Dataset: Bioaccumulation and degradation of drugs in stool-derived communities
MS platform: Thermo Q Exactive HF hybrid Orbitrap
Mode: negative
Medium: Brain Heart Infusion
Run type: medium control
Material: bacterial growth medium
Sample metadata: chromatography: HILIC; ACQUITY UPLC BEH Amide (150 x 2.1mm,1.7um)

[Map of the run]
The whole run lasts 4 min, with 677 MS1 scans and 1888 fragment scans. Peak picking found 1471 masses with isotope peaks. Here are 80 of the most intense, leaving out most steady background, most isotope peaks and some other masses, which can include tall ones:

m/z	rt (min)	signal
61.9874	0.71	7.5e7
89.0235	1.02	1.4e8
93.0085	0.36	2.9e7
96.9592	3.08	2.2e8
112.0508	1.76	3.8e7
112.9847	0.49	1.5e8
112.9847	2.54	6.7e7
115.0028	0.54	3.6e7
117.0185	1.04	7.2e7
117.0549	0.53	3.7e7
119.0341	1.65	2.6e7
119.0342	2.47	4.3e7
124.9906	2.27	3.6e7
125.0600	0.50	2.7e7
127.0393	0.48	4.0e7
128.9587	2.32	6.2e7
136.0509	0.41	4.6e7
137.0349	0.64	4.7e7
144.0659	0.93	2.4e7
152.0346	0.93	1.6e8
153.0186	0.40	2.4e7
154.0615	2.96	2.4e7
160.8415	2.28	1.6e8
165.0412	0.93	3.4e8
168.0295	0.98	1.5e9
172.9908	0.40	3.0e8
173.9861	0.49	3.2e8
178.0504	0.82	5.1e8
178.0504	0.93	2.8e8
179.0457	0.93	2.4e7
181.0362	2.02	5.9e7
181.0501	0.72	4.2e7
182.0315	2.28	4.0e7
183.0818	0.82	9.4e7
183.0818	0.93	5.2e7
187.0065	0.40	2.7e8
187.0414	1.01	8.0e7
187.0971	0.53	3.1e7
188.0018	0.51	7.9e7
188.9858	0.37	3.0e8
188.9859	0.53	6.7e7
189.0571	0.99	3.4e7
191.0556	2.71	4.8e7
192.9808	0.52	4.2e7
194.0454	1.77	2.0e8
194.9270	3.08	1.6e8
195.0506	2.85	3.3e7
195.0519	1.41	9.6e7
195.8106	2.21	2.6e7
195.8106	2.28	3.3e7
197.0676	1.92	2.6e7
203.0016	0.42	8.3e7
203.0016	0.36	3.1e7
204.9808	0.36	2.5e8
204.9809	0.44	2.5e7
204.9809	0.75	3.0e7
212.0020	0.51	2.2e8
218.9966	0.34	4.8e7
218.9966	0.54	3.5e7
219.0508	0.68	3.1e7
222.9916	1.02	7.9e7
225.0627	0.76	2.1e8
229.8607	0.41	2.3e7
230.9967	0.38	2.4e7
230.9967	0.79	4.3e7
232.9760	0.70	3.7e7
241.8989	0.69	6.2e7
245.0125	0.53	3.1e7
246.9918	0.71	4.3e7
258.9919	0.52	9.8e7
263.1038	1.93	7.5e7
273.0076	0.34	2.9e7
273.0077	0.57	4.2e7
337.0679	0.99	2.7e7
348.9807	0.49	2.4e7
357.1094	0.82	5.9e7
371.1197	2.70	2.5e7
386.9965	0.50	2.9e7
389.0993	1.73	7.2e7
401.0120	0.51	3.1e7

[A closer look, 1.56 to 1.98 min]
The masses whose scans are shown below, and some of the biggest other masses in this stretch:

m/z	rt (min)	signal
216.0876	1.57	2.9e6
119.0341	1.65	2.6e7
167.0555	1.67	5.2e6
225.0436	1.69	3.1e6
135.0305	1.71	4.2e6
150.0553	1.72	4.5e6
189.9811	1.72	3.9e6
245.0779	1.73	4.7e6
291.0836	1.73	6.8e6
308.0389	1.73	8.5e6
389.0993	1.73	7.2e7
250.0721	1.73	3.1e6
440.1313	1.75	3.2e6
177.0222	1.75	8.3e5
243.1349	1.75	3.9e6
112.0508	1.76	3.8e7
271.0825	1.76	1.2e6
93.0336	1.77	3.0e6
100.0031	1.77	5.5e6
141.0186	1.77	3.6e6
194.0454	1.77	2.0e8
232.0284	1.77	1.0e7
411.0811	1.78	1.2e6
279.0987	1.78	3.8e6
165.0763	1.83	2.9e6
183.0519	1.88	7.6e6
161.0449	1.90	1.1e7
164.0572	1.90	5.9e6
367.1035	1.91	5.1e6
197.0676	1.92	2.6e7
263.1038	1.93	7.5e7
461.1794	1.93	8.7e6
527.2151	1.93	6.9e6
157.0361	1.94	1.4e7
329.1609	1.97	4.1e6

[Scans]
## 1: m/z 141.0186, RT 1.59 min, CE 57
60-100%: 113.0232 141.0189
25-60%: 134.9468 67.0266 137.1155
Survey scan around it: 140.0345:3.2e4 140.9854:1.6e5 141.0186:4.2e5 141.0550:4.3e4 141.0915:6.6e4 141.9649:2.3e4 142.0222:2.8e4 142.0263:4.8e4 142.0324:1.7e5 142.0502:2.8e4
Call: Composition C6H5O4-; not identified further.

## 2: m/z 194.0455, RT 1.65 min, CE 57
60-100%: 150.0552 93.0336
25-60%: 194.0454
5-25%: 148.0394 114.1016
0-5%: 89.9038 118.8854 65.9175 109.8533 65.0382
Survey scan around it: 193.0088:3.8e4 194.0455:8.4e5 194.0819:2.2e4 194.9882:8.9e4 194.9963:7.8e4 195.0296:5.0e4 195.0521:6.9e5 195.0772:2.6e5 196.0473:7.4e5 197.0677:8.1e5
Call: Composition C9H8NO4-; not identified further. (p = 1.00).
Fragment ions: 65.0382: C5H5- (C4H3NO4 lost) | 93.0336: C6H5O- (C3H3NO3 lost) | 148.0394: C8H6NO2- (CH2O2 lost) | 150.0552: C8H8NO2- (CO2 lost) | 194.0454: C9H8NO4- (precursor)

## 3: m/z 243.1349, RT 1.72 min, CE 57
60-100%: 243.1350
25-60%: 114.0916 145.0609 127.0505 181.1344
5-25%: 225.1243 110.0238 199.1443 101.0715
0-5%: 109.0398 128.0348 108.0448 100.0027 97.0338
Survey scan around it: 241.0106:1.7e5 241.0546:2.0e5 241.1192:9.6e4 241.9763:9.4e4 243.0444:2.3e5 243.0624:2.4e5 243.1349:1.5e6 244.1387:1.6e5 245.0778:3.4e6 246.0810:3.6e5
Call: [M-H]- of C11H20N2O4; a weak lead is isocaproylglutamine, CC(C)CCC(=O)NC(CCC(N)=O)C(=O)O or something close to it. (p = 0.52).
Fragment ions: 100.0027: C3H2NO3- (C8H17NO lost) | 101.0715: C4H9N2O- (C7H10O3 lost) | 108.0448: C6H6NO- (C5H13NO3 lost) | 109.0398: C5H5N2O- (C6H14O3 lost) | 110.0238: C5H4NO2- (C6H15NO2 lost) | 114.0916: C6H12NO- (C5H7NO3 lost) | 127.0505: C5H7N2O2- (C6H12O2 lost) | 128.0348: C5H6NO3- (C6H13NO lost) | 145.0609: C5H9N2O3- (C6H10O lost) | 181.1344: C10H17N2O- (CH2O3 lost) | 199.1443: C10H19N2O2- (CO2 lost) | 225.1243: C11H17N2O3- (H2O lost) | 243.1350: C11H19N2O4- (precursor)

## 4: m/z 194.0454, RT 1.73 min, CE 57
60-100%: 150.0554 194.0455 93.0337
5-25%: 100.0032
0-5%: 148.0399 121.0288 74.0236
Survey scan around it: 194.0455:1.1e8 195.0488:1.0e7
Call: C9H9NO4, seen as [M-H]-. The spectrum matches Salicyluric acid, O=C(O)CNC(=O)c1ccccc1O (MSI level 2). The spectrum does not separate it from m-Hydroxyhippuric acid (O=C(O)CNC(=O)c1cccc(O)c1).
Fragment ions: 74.0236: C2H4NO2- (C7H4O2 lost) | 93.0337: C6H5O- (C3H3NO3 lost) | 100.0032: C3H2NO3- (C6H6O lost) | 121.0288: C7H5O2- (C2H3NO2 lost) | 148.0399: C8H6NO2- (CH2O2 lost) | 150.0554: C8H8NO2- (CO2 lost) | 194.0455: C9H8NO4- (precursor)

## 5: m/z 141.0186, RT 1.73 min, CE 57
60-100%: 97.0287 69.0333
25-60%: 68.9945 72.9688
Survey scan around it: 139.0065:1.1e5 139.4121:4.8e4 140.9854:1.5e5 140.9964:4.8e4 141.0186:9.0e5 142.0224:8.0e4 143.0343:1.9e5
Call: Likely formula C6H6O4 ([M-H]-, ion C6H5O4-). (p = 0.99).
Chance of each structure for C6H6O4 [M-H]-: cis,cis-muconic acid, O=C(O)C=CC=CC(=O)O (38%) | 4-hydroxymuconic semialdehyde, O=CC=C(O)C=CC(=O)O (11%) | 2-[(E)-2-hydroxyethenyl]-4-oxobut-2-enoic acid, O=CC=C(C=CO)C(=O)O (7%) | not listed (44%)
Fragment ions: 69.0333: C4H5O- (C2O3 lost) | 97.0287: C5H5O2- (CO2 lost)

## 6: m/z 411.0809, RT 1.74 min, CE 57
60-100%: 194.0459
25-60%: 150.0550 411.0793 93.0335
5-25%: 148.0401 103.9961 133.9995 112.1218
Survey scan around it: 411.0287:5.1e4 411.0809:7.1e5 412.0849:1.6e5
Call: Elutes with scan 4, and the two masses fit one molecule, C9H9NO4, as [M-H]- there and [2M+Na-2H]- here. The ion is then C18H16N2NaO8-.
Fragment ions: 93.0335: C6H5O- | 148.0401: C8H6NO2- | 150.0550: C8H8NO2- | 194.0459: C9H8NO4- | 411.0793: C18H16N2NaO8- (precursor)

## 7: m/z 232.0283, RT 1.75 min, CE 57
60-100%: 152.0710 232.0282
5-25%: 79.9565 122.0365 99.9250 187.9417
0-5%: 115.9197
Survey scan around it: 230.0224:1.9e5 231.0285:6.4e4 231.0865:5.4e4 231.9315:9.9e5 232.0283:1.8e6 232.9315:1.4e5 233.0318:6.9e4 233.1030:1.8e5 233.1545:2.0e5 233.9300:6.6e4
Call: Likely formula C8H11NO5S ([M-H]-, ion C8H10NO5S-). (p = 0.98). Likely class: Organic sulfuric acids and derivatives.
Chance of each structure for C8H11NO5S [M-H]-: dopamine 4-O-sulfate, NCCc1ccc(OS(=O)(=O)O)c(O)c1 (10%) | dopamine 3-O-sulfate, NCCc1ccc(O)c(OS(=O)(=O)O)c1 (8%) | not listed (82%)
Fragment ions: 152.0710: C8H10NO2- (SO3 lost) | 232.0282: C8H10NO5S- (precursor)

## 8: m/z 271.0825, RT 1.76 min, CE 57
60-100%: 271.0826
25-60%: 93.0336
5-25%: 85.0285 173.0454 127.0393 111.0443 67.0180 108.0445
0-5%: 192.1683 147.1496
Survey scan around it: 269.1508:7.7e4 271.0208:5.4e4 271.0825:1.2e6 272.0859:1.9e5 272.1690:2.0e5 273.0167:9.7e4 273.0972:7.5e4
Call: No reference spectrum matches. Formula candidates: C12H15O7-, score 0.55; C13H11N4O3-, score 0.43. Top candidate: [M-H]- of C12H16O7. Assuming C12H15O7-: peaks explained: 173.0454 C7H9O5-, 127.0393 C6H7O3-, 111.0443 C6H7O2-, 93.0336 C6H5O-, 85.0285 C4H5O2-, 67.0180 C4H3O-.

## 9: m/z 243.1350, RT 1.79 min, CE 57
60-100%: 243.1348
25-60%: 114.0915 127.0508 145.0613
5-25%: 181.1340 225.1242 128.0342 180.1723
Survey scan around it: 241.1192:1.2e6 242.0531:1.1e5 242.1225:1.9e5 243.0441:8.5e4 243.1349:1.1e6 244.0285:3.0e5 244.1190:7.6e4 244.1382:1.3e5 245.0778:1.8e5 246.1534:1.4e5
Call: [M-H]- of C11H20N2O4; a weak lead is isocaproylglutamine, CC(C)CCC(=O)NC(CCC(N)=O)C(=O)O or something close to it. (p = 0.52).
Fragment ions: 114.0915: C6H12NO- (C5H7NO3 lost) | 127.0508: C5H7N2O2- (C6H12O2 lost) | 128.0342: C5H6NO3- (C6H13NO lost) | 145.0613: C5H9N2O3- (C6H10O lost) | 181.1340: C10H17N2O- (CH2O3 lost) | 225.1242: C11H17N2O3- (H2O lost) | 243.1348: C11H19N2O4- (precursor)

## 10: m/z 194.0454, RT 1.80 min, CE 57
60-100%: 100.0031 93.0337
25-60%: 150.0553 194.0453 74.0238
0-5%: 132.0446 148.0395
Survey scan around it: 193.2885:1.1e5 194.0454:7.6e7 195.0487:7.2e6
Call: Neutral formula C9H9NO4 ([M-H]-); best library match 4-Hydroxyhippuric acid, SMILES O=C(O)CNC(=O)c1ccc(O)cc1.
Fragment ions: 74.0238: C2H4NO2- glycinate | 93.0337: C6H5O- (C3H3NO3 lost) | 100.0031: C3H2NO3- (C6H6O lost) | 132.0446: C8H6NO- (CH2O3 lost) | 150.0553: C8H8NO2- (CO2 lost) | 194.0453: C9H8NO4- (precursor)

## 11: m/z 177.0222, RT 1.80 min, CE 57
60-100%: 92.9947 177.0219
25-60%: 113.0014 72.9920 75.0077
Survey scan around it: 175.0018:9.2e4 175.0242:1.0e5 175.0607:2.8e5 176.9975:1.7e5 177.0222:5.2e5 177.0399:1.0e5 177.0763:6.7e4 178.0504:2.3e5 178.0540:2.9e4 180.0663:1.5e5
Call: Composition C6H9O4S-; not identified further. This scan alone may not settle the call.

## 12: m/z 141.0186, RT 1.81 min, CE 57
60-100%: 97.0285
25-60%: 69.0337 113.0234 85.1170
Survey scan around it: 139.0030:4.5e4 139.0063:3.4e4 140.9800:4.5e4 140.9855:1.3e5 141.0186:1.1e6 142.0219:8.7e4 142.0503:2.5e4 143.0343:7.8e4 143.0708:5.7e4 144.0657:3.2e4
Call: Likely formula C6H6O4 ([M-H]-, ion C6H5O4-). (p = 0.98).
Chance of each structure for C6H6O4 [M-H]-: cis,cis-muconic acid, O=C(O)C=CC=CC(=O)O (44%) | 4-methylidenepent-2-enedioic acid, C=C(C=CC(=O)O)C(=O)O (9%) | not listed (47%)
Fragment ions: 69.0337: C4H5O- (C2O3 lost) | 97.0285: C5H5O2- (CO2 lost) | 113.0234: C5H5O3- (CO lost)

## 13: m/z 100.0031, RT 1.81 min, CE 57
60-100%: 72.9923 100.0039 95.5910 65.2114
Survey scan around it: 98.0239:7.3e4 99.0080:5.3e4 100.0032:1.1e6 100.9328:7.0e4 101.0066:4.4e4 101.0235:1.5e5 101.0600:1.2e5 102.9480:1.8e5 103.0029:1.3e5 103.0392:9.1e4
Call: Comes out with scan 4, which has this ion among its fragments, so it may be a piece broken off in the ion source. From this scan alone: Tentative composition C3H2NO3-. Possibly formed in the source.

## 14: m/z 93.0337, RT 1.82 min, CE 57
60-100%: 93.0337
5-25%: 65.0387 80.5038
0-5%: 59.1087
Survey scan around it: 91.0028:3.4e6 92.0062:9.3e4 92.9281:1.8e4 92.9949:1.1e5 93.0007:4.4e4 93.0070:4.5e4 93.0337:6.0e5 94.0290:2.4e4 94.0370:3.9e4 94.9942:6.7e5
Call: Elutes with scan 4, whose fragments include this mass, so it may be a piece broken off in the ion source. Without that clue: Tentative composition C6H5O-. Possibly formed in the source.

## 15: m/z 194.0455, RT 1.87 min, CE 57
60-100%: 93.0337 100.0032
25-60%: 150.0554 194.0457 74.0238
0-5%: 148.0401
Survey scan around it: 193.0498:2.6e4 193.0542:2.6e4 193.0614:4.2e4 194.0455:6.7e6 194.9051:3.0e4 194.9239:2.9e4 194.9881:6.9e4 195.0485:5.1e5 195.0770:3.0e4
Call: Composition C9H8NO4-; not identified further. (p = 1.00).
Fragment ions: 74.0238: C2H4NO2- (C7H4O2 lost) | 93.0337: C6H5O- (C3H3NO3 lost) | 100.0032: C3H2NO3- (C6H6O lost) | 150.0554: C8H8NO2- (CO2 lost) | 194.0457: C9H8NO4- (precursor)

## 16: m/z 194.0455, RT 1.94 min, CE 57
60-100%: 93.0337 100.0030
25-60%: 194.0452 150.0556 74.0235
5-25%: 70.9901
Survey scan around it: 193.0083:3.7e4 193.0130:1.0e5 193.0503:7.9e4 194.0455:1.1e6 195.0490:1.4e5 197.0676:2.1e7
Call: Composition C9H8NO4-; not identified further. (p = 1.00). Likely class: Carboxylic acids and derivatives.
Fragment ions: 74.0235: C2H4NO2- (C7H4O2 lost) | 93.0337: C6H5O- (C3H3NO3 lost) | 100.0030: C3H2NO3- (C6H6O lost) | 150.0556: C8H8NO2- (CO2 lost) | 194.0452: C9H8NO4- (precursor)

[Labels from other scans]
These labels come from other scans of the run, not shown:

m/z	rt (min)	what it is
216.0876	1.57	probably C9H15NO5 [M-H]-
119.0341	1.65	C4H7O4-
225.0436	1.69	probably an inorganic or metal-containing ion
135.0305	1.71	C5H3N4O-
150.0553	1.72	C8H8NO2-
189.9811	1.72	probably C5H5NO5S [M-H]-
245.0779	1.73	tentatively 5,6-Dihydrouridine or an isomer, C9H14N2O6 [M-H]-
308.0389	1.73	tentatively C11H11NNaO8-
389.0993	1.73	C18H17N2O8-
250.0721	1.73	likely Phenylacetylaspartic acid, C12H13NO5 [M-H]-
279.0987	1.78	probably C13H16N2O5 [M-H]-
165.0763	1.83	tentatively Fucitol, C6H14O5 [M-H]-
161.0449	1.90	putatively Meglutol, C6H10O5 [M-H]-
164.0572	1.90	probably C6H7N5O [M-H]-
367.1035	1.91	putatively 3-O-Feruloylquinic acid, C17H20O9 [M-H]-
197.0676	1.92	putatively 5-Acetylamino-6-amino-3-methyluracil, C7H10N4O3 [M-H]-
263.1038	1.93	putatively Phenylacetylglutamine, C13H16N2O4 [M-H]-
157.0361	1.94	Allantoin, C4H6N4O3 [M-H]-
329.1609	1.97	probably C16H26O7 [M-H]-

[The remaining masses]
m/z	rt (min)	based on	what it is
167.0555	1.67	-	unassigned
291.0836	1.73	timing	probably [M+HCOO]- of the molecule that gives 245.0779 (tentatively 5,6-Dihydrouridine or an isomer)
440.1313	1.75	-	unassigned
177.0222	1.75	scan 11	probably C6H9O4S-
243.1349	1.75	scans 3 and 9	tentatively isocaproylglutamine or an isomer, C11H20N2O4 [M-H]-
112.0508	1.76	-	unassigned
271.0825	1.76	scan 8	unassigned
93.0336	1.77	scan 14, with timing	C6H5O-, probably an in-source fragment of the molecule that gives 194.0454 (putatively Salicyluric acid or an isomer)
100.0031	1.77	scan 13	tentatively C3H2NO3-
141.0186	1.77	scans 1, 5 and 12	probably C6H6O4 [M-H]-
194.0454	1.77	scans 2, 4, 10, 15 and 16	putatively Salicyluric acid or an isomer, C9H9NO4 [M-H]-
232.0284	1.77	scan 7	probably C8H11NO5S [M-H]-
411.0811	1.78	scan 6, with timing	probably [2M+Na-2H]- of the molecule that gives 194.0454 (putatively Salicyluric acid or an isomer)
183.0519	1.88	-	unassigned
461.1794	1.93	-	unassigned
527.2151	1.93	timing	probably [2M-H]- of the molecule that gives 263.1038 (putatively Phenylacetylglutamine)

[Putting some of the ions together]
- At 1.73 min, 2 masses probably come from one molecule, tentatively 5,6-Dihydrouridine or an isomer (C9H14N2O6): 245.0779 [M-H]- and 291.0836 [M+HCOO]-.
- At 1.77 min, 3 masses probably come from one molecule, putatively Salicyluric acid or an isomer (C9H9NO4): 194.0454 [M-H]-, 411.0811 [2M+Na-2H]- and 93.0336 fragment.
- At 1.93 min, 2 masses probably come from one molecule, putatively Phenylacetylglutamine (C13H16N2O4): 263.1038 [M-H]- and 527.2151 [2M-H]-.